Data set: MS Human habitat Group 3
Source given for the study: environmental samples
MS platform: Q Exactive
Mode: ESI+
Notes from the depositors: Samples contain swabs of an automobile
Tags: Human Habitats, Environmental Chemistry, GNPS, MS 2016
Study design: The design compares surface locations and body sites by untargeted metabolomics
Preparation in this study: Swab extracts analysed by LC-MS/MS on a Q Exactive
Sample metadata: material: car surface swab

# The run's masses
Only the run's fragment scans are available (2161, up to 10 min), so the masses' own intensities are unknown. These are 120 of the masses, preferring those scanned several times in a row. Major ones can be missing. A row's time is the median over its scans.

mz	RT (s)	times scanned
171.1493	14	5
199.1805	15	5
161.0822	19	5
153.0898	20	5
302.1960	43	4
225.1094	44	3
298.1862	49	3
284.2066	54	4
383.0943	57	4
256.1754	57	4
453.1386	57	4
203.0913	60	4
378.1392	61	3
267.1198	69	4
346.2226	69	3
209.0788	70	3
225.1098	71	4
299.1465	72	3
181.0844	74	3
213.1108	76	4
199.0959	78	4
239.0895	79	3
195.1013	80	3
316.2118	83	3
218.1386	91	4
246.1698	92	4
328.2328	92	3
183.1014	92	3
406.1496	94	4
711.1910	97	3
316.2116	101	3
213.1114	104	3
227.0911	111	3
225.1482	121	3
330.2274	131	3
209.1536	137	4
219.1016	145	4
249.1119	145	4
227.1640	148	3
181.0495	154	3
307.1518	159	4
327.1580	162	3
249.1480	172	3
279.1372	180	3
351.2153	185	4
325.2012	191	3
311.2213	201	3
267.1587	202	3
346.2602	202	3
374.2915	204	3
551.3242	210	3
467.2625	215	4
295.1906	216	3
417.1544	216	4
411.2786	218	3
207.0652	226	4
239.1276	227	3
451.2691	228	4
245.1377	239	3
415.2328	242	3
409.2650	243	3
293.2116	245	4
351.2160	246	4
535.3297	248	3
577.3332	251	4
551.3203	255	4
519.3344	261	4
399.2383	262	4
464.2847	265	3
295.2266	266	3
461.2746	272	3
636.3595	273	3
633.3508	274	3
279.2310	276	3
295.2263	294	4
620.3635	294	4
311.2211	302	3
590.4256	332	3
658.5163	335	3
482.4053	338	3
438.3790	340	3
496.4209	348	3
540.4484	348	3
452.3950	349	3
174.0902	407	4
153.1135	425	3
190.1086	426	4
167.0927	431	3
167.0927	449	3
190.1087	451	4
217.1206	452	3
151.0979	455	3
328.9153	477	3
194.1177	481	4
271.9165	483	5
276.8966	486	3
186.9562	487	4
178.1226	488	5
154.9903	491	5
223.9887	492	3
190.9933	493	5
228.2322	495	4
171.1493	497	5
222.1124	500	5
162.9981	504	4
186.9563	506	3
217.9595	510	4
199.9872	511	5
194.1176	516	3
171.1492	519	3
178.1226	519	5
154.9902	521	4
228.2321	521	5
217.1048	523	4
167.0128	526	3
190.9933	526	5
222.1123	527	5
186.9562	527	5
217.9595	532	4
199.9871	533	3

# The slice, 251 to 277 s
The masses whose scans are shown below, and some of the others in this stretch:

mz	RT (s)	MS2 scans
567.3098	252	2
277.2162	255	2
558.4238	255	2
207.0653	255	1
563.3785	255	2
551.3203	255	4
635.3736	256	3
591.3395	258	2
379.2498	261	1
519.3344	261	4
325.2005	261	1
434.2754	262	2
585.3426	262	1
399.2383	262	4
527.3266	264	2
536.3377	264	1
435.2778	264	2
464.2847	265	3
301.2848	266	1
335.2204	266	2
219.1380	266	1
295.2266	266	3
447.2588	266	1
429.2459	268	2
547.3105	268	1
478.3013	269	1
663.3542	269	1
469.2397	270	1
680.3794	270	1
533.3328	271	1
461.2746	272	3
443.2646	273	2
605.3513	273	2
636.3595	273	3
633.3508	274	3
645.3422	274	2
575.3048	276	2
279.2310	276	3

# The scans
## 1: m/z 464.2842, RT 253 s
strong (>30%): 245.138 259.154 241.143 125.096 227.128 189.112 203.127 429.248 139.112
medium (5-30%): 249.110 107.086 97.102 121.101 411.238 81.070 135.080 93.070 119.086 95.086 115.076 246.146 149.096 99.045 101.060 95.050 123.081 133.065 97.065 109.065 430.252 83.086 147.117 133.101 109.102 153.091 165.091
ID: Best ion formula, uncertain: C22H42NO9+.
Assigned peaks:
- 81.070 = C6H9+
- 83.086 = C6H11+
- 93.070 = C7H9+
- 95.050 = C6H7O+
- 95.086 = C7H11+
- 97.065 = C6H9O+
- 97.102 = C7H13+
- 99.045 = C5H7O2+
- 101.060 = C5H9O2+
- 107.086 = C8H11+
- 109.065 = C7H9O+
- 109.102 = C8H13+
- 115.076 = C6H11O2+
- 119.086 = C9H11+
- 133.065 = C9H9O+
- 133.101 = C10H13+
- 139.112 = C9H15O+
- 147.117 = C11H15+
- 153.091 = C9H13O2+
- 165.091 = C10H13O2+
- 189.112 = C9H17O4+
- 203.127 = C10H19O4+
- 227.128 = C12H19O4+
- 241.143 = C13H21O4+
- 245.138 = C12H21O5+
- 259.154 = C13H23O5+
- 411.238 = C22H35O7+
- 429.248 = C22H37O8+

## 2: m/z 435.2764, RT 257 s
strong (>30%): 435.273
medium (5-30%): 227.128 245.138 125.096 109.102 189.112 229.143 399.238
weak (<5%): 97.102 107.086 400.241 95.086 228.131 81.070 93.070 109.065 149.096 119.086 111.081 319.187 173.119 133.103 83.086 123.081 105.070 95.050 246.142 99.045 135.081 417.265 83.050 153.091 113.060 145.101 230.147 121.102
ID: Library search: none. Formula candidates: C22H43O6S+, score 0.10. Small ions: 145.101 C11H13+, 119.086 C9H11+, 113.060 C6H9O2+, 111.081 C7H11O+, 109.102 C8H13+, 109.065 C7H9O+, 107.086 C8H11+, 105.070 C8H9+, 99.045 C5H7O2+, 97.102 C7H13+, 95.086 C7H11+, 95.050 C6H7O+, 93.070 C7H9+, 83.086 C6H11+, 83.050 C5H7O+, 81.070 C6H9+.

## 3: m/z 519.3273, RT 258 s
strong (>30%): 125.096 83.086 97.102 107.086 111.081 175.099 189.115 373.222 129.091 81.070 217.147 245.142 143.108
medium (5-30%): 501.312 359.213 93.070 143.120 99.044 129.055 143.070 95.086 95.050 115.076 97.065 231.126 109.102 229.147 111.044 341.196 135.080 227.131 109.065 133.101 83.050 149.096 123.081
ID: Best ion formula, uncertain: C25H47N2O9+. This ion alone may not settle the call.
Assigned peaks:
- 81.070 = C6H9+
- 83.050 = C5H7O+
- 83.086 = C6H11+
- 93.070 = C7H9+
- 95.050 = C6H7O+
- 95.086 = C7H11+
- 97.065 = C6H9O+
- 97.102 = C7H13+
- 99.044 = C5H7O2+
- 107.086 = C8H11+
- 109.065 = C7H9O+
- 109.102 = C8H13+
- 111.044 = C6H7O2+
- 111.081 = C7H11O+
- 115.076 = C6H11O2+
- 129.055 = C6H9O3+
- 129.091 = C7H13O2+
- 133.101 = C10H13+
- 143.070 = C7H11O3+
- 175.099 = C11H13NO+•
- 189.115 = C12H15NO+•
- 217.147 = C14H19NO+•
- 227.131 = C15H17NO+•
- 229.147 = C15H19NO+•
- 231.126 = C14H17NO2+•
- 245.142 = C15H19NO2+•
- 341.196 = C18H29O6+
- 373.222 = C19H33O7+

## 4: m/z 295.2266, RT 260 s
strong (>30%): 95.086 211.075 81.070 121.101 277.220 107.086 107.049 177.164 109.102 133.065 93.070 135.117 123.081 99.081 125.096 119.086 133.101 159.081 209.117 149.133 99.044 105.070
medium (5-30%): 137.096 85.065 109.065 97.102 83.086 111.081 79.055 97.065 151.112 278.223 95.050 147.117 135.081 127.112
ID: Ion C18H31O3+, likely [M+H]+ of C18H30O3; structure open.
Assigned peaks:
- 79.055 = C6H7+
- 81.070 = C6H9+
- 83.086 = C6H11+
- 85.065 = C5H9O+
- 93.070 = C7H9+
- 95.050 = C6H7O+
- 95.086 = C7H11+
- 97.065 = C6H9O+
- 97.102 = C7H13+
- 99.044 = C5H7O2+
- 99.081 = C6H11O+
- 105.070 = C8H9+
- 107.049 = C7H7O+
- 107.086 = C8H11+
- 109.065 = C7H9O+
- 109.102 = C8H13+
- 111.081 = C7H11O+
- 119.086 = C9H11+
- 127.112 = C8H15O+
- 133.065 = C9H9O+
- 133.101 = C10H13+
- 135.117 = C10H15+
- 137.096 = C9H13O+
- 147.117 = C11H15+
- 149.133 = C11H17+
- 151.112 = C10H15O+
- 159.081 = C11H11O+
- 177.164 = C13H21+
- 209.117 = C12H17O3+

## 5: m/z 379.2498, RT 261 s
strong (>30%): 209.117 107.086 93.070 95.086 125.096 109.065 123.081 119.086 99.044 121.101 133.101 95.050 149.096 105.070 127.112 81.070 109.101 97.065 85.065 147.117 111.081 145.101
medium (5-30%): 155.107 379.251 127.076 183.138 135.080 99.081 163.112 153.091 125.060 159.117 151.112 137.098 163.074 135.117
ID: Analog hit: 5-(1,2,4a,5-tetramethyl-7-oxo-3,4,8,8a-tetrahydro-2H-naphthalen-1-yl)-3-methylpentanoic acid | CC1=CC(=O)CC2C1(C)CCC(C)C2(C)CCC(C)CC(=O)O | [M+H]+ | delta +58.0055 | +C2H2O2. So [M+H]+ of C22H34O5. The scaffold is a hypothesis.
Assigned peaks:
- 81.070 = C6H9+
- 85.065 = C5H9O+
- 93.070 = C7H9+
- 95.050 = C6H7O+
- 95.086 = C7H11+
- 97.065 = C6H9O+
- 99.044 = C5H7O2+
- 105.070 = C8H9+
- 107.086 = C8H11+
- 109.065 = C7H9O+
- 109.101 = C8H13+
- 111.081 = C7H11O+
- 119.086 = C9H11+
- 125.060 = C7H9O2+
- 127.076 = C7H11O2+
- 133.101 = C10H13+
- 135.117 = C10H15+
- 145.101 = C11H13+
- 147.117 = C11H15+
- 151.112 = C10H15O+
- 153.091 = C9H13O2+
- 155.107 = C9H15O2+
- 159.117 = C12H15+
- 163.112 = C11H15O+
- 209.117 = C12H17O3+
- 379.251 = C22H35O5+ (precursor)

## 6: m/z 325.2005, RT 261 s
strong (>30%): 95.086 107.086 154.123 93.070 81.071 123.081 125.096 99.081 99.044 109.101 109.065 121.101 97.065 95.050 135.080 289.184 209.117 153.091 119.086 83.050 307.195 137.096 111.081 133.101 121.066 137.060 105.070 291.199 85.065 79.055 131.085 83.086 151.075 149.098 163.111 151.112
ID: Ion formula C18H29O5+; adduct and structure open.
Assigned peaks:
- 79.055 = C6H7+
- 81.071 = C6H9+
- 83.050 = C5H7O+
- 83.086 = C6H11+
- 85.065 = C5H9O+
- 93.070 = C7H9+
- 95.050 = C6H7O+
- 95.086 = C7H11+
- 97.065 = C6H9O+
- 99.044 = C5H7O2+
- 99.081 = C6H11O+
- 105.070 = C8H9+
- 107.086 = C8H11+
- 109.065 = C7H9O+
- 109.101 = C8H13+
- 111.081 = C7H11O+
- 119.086 = C9H11+
- 131.085 = C10H11+
- 133.101 = C10H13+
- 137.060 = C8H9O2+
- 137.096 = C9H13O+
- 151.075 = C9H11O2+
- 151.112 = C10H15O+
- 153.091 = C9H13O2+
- 163.111 = C11H15O+
- 209.117 = C12H17O3+

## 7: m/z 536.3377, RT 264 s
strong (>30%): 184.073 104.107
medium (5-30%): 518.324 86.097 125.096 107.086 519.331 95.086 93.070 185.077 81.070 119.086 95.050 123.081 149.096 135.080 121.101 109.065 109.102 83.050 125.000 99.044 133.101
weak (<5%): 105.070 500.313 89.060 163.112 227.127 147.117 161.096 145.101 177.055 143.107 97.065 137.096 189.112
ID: Ion formula C26H51NO8P+; adduct and structure open. Likely class: Glycerophospholipids.
Assigned peaks:
- 81.070 = C6H9+
- 83.050 = C5H7O+
- 86.097 = C5H12N+
- 89.060 = C4H9O2+
- 93.070 = C7H9+
- 95.050 = C6H7O+
- 95.086 = C7H11+
- 97.065 = C6H9O+
- 99.044 = C5H7O2+
- 104.107 = C5H14NO+
- 105.070 = C8H9+
- 107.086 = C8H11+
- 109.065 = C7H9O+
- 109.102 = C8H13+
- 119.086 = C9H11+
- 125.000 = C2H6O4P+
- 133.101 = C10H13+
- 137.096 = C9H13O+
- 143.107 = C8H15O2+
- 145.101 = C11H13+
- 147.117 = C11H15+
- 161.096 = C11H13O+
- 163.112 = C11H15O+
- 177.055 = C10H9O3+
- 184.073 = C5H15NO4P+
- 189.112 = C9H17O4+
- 500.313 = C26H47NO6P+
- 518.324 = C26H49NO7P+

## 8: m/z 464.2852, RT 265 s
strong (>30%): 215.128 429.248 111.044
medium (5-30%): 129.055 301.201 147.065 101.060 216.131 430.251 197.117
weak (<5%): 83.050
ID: Ion C22H42NO9+, likely [M+NH4]+ of C22H38O9; structure open. Likely class: Carboxylic acids and derivatives.
Assigned peaks:
- 83.050 = C5H7O+
- 101.060 = C5H9O2+
- 111.044 = C6H7O2+
- 129.055 = C6H9O3+
- 147.065 = C6H11O4+
- 197.117 = C11H17O3+
- 215.128 = C11H19O4+
- 301.201 = C16H29O5+
- 429.248 = C22H37O8+

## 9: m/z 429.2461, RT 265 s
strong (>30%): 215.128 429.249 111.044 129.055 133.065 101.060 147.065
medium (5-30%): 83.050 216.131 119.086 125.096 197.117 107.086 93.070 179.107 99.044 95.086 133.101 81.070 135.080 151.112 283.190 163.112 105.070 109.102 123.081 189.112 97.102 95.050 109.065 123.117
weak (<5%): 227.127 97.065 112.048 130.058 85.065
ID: Appears at about the same time as scan 8, and the two masses fit one molecule, C22H38O9, as [M+NH4]+ there and [M+H-H2O]+ here. That would make the ion C22H37O8+.
Assigned peaks:
- 81.070 = C6H9+
- 83.050 = C5H7O+
- 85.065 = C5H9O+
- 93.070 = C7H9+
- 95.050 = C6H7O+
- 95.086 = C7H11+
- 97.065 = C6H9O+
- 97.102 = C7H13+
- 99.044 = C5H7O2+
- 101.060 = C5H9O2+
- 105.070 = C8H9+
- 107.086 = C8H11+
- 109.065 = C7H9O+
- 109.102 = C8H13+
- 111.044 = C6H7O2+
- 119.086 = C9H11+
- 123.117 = C9H15+
- 129.055 = C6H9O3+
- 133.065 = C9H9O+
- 133.101 = C10H13+
- 147.065 = C6H11O4+
- 151.112 = C10H15O+
- 163.112 = C11H15O+
- 179.107 = C11H15O2+
- 189.112 = C9H17O4+
- 197.117 = C11H17O3+
- 215.128 = C11H19O4+
- 227.127 = C12H19O4+
- 283.190 = C16H27O4+
- 429.249 = C22H37O8+ (precursor)

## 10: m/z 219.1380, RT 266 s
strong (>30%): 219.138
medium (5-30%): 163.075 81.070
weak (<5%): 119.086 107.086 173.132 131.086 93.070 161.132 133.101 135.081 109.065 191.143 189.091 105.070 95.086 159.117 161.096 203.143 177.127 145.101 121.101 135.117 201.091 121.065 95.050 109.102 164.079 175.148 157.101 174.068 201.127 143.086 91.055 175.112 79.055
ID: Ion formula C14H19O2+; adduct and structure open.
Assigned peaks:
- 79.055 = C6H7+
- 81.070 = C6H9+
- 91.055 = C7H7+
- 93.070 = C7H9+
- 95.050 = C6H7O+
- 95.086 = C7H11+
- 105.070 = C8H9+
- 107.086 = C8H11+
- 109.065 = C7H9O+
- 109.102 = C8H13+
- 119.086 = C9H11+
- 121.065 = C8H9O+
- 131.086 = C10H11+
- 133.101 = C10H13+
- 135.117 = C10H15+
- 143.086 = C11H11+
- 145.101 = C11H13+
- 157.101 = C12H13+
- 159.117 = C12H15+
- 161.096 = C11H13O+
- 161.132 = C12H17+
- 163.075 = C10H11O2+
- 173.132 = C13H17+
- 175.112 = C12H15O+
- 175.148 = C13H19+
- 177.127 = C12H17O+
- 189.091 = C12H13O2+
- 191.143 = C13H19O+
- 201.127 = C14H17O+
- 219.138 = C14H19O2+ (precursor)

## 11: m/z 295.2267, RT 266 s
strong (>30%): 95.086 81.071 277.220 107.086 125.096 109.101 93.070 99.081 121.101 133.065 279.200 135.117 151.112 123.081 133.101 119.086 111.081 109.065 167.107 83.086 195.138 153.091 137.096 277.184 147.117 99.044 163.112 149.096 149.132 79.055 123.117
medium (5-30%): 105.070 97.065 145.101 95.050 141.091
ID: Ion C18H31O3+, likely [M+H]+ of C18H30O3; structure open.
Assigned peaks:
- 79.055 = C6H7+
- 81.071 = C6H9+
- 83.086 = C6H11+
- 93.070 = C7H9+
- 95.050 = C6H7O+
- 95.086 = C7H11+
- 97.065 = C6H9O+
- 99.044 = C5H7O2+
- 99.081 = C6H11O+
- 105.070 = C8H9+
- 107.086 = C8H11+
- 109.065 = C7H9O+
- 109.101 = C8H13+
- 111.081 = C7H11O+
- 119.086 = C9H11+
- 123.117 = C9H15+
- 133.065 = C9H9O+
- 133.101 = C10H13+
- 135.117 = C10H15+
- 137.096 = C9H13O+
- 141.091 = C8H13O2+
- 145.101 = C11H13+
- 147.117 = C11H15+
- 149.132 = C11H17+
- 151.112 = C10H15O+
- 153.091 = C9H13O2+
- 163.112 = C11H15O+
- 167.107 = C10H15O2+
- 195.138 = C12H19O2+

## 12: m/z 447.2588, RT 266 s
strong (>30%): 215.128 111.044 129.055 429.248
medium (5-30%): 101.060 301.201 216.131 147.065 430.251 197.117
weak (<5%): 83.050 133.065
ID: Appears at about the same time as scan 8, and together they fit one molecule, C22H38O9, as [M+NH4]+ there and [M+H]+ here. The ion is then C22H39O9+.
Assigned peaks:
- 83.050 = C5H7O+
- 101.060 = C5H9O2+
- 111.044 = C6H7O2+
- 129.055 = C6H9O3+
- 133.065 = C9H9O+
- 147.065 = C6H11O4+
- 197.117 = C11H17O3+
- 215.128 = C11H19O4+
- 301.201 = C16H29O5+
- 429.248 = C22H37O8+

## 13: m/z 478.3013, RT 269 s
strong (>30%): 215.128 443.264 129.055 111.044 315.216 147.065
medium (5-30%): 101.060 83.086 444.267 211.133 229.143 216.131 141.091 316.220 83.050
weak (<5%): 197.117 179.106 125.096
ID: Ion C23H44NO9+, likely [M+NH4]+ of C23H40O9; structure open.
Assigned peaks:
- 83.050 = C5H7O+
- 83.086 = C6H11+
- 101.060 = C5H9O2+
- 111.044 = C6H7O2+
- 129.055 = C6H9O3+
- 141.091 = C8H13O2+
- 147.065 = C6H11O4+
- 179.106 = C11H15O2+
- 197.117 = C11H17O3+
- 211.133 = C12H19O3+
- 215.128 = C11H19O4+
- 229.143 = C12H21O4+
- 315.216 = C17H31O5+
- 443.264 = C23H39O8+

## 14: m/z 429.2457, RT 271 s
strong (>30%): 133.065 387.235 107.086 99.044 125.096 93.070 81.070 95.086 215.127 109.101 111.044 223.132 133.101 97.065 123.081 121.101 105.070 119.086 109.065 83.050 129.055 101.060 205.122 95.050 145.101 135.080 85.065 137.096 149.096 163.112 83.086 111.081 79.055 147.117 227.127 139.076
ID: Comes out with scan 8, and together they fit one molecule, C22H38O9, as [M+NH4]+ there and [M+H-H2O]+ here. Going by this scan only: The ion at 215.127 would be the monomer if this is a proton-bound dimer. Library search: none. Formula candidates: C26H37O3S+, score 0.33; C20H38NaO8+, score 0.10. Losses from the precursor: C2H2O to 387.235. Small ions: 163.112 C11H15O+, 147.117 C11H15+, 145.101 C11H13+, 137.096 C9H13O+, 133.101 C10H13+, 129.055 C6H9O3+, 119.086 C9H11+, 111.081 C7H11O+, 111.044 C6H7O2+, 109.101 C8H13+, 109.065 C7H9O+, 107.086 C8H11+, 105.070 C8H9+, 101.060 C5H9O2+, 99.044 C5H7O2+, 97.065 C6H9O+, 95.086 C7H11+, 95.050 C6H7O+, 93.070 C7H9+, 85.065 C5H9O+, 83.086 C6H11+, 83.050 C5H7O+, 81.070 C6H9+, 79.055 C6H7+.

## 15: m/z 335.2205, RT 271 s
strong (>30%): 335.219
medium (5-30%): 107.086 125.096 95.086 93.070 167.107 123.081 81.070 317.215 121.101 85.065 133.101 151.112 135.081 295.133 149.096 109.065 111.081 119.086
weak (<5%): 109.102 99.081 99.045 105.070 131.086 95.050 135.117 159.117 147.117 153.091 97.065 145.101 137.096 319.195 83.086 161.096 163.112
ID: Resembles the [M+H-H2O]+ spectrum of FA 18:3;O2 (m/z 293.2111); the precursor differs by +C2H2O. Ion formula C20H31O4+. The scaffold is a hypothesis.
Assigned peaks:
- 81.070 = C6H9+
- 83.086 = C6H11+
- 85.065 = C5H9O+
- 93.070 = C7H9+
- 95.050 = C6H7O+
- 95.086 = C7H11+
- 97.065 = C6H9O+
- 99.045 = C5H7O2+
- 105.070 = C8H9+
- 107.086 = C8H11+
- 109.065 = C7H9O+
- 109.102 = C8H13+
- 111.081 = C7H11O+
- 119.086 = C9H11+
- 131.086 = C10H11+
- 133.101 = C10H13+
- 135.117 = C10H15+
- 137.096 = C9H13O+
- 145.101 = C11H13+
- 147.117 = C11H15+
- 151.112 = C10H15O+
- 153.091 = C9H13O2+
- 159.117 = C12H15+
- 161.096 = C11H13O+
- 163.112 = C11H15O+
- 167.107 = C10H15O2+
- 335.219 = C20H31O4+ (precursor)

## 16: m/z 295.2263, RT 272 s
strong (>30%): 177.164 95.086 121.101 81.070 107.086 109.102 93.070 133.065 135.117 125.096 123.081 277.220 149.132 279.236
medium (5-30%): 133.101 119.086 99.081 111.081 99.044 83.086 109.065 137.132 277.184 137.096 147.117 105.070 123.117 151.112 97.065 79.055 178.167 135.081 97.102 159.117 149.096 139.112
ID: Ion C18H31O3+, likely [M+H]+ of C18H30O3; structure open.
Assigned peaks:
- 79.055 = C6H7+
- 81.070 = C6H9+
- 83.086 = C6H11+
- 93.070 = C7H9+
- 95.086 = C7H11+
- 97.065 = C6H9O+
- 97.102 = C7H13+
- 99.044 = C5H7O2+
- 99.081 = C6H11O+
- 105.070 = C8H9+
- 107.086 = C8H11+
- 109.065 = C7H9O+
- 109.102 = C8H13+
- 111.081 = C7H11O+
- 119.086 = C9H11+
- 123.117 = C9H15+
- 133.065 = C9H9O+
- 133.101 = C10H13+
- 135.117 = C10H15+
- 137.096 = C9H13O+
- 137.132 = C10H17+
- 139.112 = C9H15O+
- 147.117 = C11H15+
- 149.132 = C11H17+
- 151.112 = C10H15O+
- 159.117 = C12H15+
- 177.164 = C13H21+

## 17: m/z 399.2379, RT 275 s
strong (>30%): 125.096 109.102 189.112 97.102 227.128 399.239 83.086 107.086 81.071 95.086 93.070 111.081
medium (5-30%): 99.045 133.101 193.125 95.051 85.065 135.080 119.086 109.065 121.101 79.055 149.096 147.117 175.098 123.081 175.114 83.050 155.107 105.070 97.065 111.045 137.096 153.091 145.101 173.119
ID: Ion formula C21H35O7+; adduct and structure open.
Assigned peaks:
- 79.055 = C6H7+
- 81.071 = C6H9+
- 83.050 = C5H7O+
- 83.086 = C6H11+
- 85.065 = C5H9O+
- 93.070 = C7H9+
- 95.086 = C7H11+
- 97.065 = C6H9O+
- 97.102 = C7H13+
- 99.045 = C5H7O2+
- 105.070 = C8H9+
- 107.086 = C8H11+
- 109.065 = C7H9O+
- 109.102 = C8H13+
- 111.045 = C6H7O2+
- 111.081 = C7H11O+
- 119.086 = C9H11+
- 133.101 = C10H13+
- 137.096 = C9H13O+
- 145.101 = C11H13+
- 147.117 = C11H15+
- 153.091 = C9H13O2+
- 155.107 = C9H15O2+
- 189.112 = C9H17O4+
- 227.128 = C12H19O4+
- 399.239 = C21H35O7+ (precursor)

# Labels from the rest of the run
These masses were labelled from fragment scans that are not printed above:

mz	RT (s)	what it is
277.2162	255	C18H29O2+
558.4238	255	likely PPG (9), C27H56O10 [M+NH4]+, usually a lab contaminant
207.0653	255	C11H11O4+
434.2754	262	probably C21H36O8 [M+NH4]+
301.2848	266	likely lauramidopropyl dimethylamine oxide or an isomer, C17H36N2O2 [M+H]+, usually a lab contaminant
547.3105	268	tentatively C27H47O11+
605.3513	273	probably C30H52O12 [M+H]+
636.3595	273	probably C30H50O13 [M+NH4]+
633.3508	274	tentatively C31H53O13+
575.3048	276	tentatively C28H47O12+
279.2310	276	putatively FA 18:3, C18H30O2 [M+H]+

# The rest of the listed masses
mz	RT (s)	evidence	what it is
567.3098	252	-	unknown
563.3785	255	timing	probably [M+Na]+ of the molecule that gives 558.4238 (likely PPG (9)), usually a lab contaminant
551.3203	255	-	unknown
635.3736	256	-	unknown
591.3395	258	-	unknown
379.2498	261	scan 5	probably C22H34O5 [M+H]+
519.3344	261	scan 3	tentatively C25H47N2O9+
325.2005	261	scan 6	C18H29O5+
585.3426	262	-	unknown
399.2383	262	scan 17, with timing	probably [M+H-H2O]+ of the molecule that gives 434.2754 (C21H36O8)
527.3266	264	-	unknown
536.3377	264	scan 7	C26H51NO8P+
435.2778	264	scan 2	unknown
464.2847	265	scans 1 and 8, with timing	probably [M+NH4]+ of the molecule that gives 447.2588 (C22H38O9)
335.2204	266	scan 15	C20H31O4+
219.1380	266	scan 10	C14H19O2+
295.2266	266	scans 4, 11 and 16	probably C18H30O3 [M+H]+
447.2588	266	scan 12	probably C22H38O9 [M+H]+
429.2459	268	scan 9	C22H37O8+
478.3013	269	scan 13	probably C23H40O9 [M+NH4]+
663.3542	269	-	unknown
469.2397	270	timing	probably [M+Na]+ of the molecule that gives 447.2588 (C22H38O9)
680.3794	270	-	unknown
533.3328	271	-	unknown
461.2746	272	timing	probably [M+H]+ of the molecule that gives 478.3013 (C23H40O9)
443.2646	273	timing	probably [M+H-H2O]+ of the molecule that gives 478.3013 (C23H40O9)
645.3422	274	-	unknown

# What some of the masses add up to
- At 255 s, 2 masses probably come from one molecule, likely PPG (9) (C27H56O10), usually a lab contaminant: 558.4238 [M+NH4]+ and 563.3785 [M+Na]+.
- At 262 s, 2 masses probably come from one molecule, C21H36O8: 434.2754 [M+NH4]+ and 399.2383 [M+H-H2O]+.
- At 266 s, 3 masses probably come from one molecule, C22H38O9: 447.2588 [M+H]+, 469.2397 [M+Na]+ and 464.2847 [M+NH4]+.
- At 269 s, 3 masses probably come from one molecule, C23H40O9: 478.3013 [M+NH4]+, 461.2746 [M+H]+ and 443.2646 [M+H-H2O]+.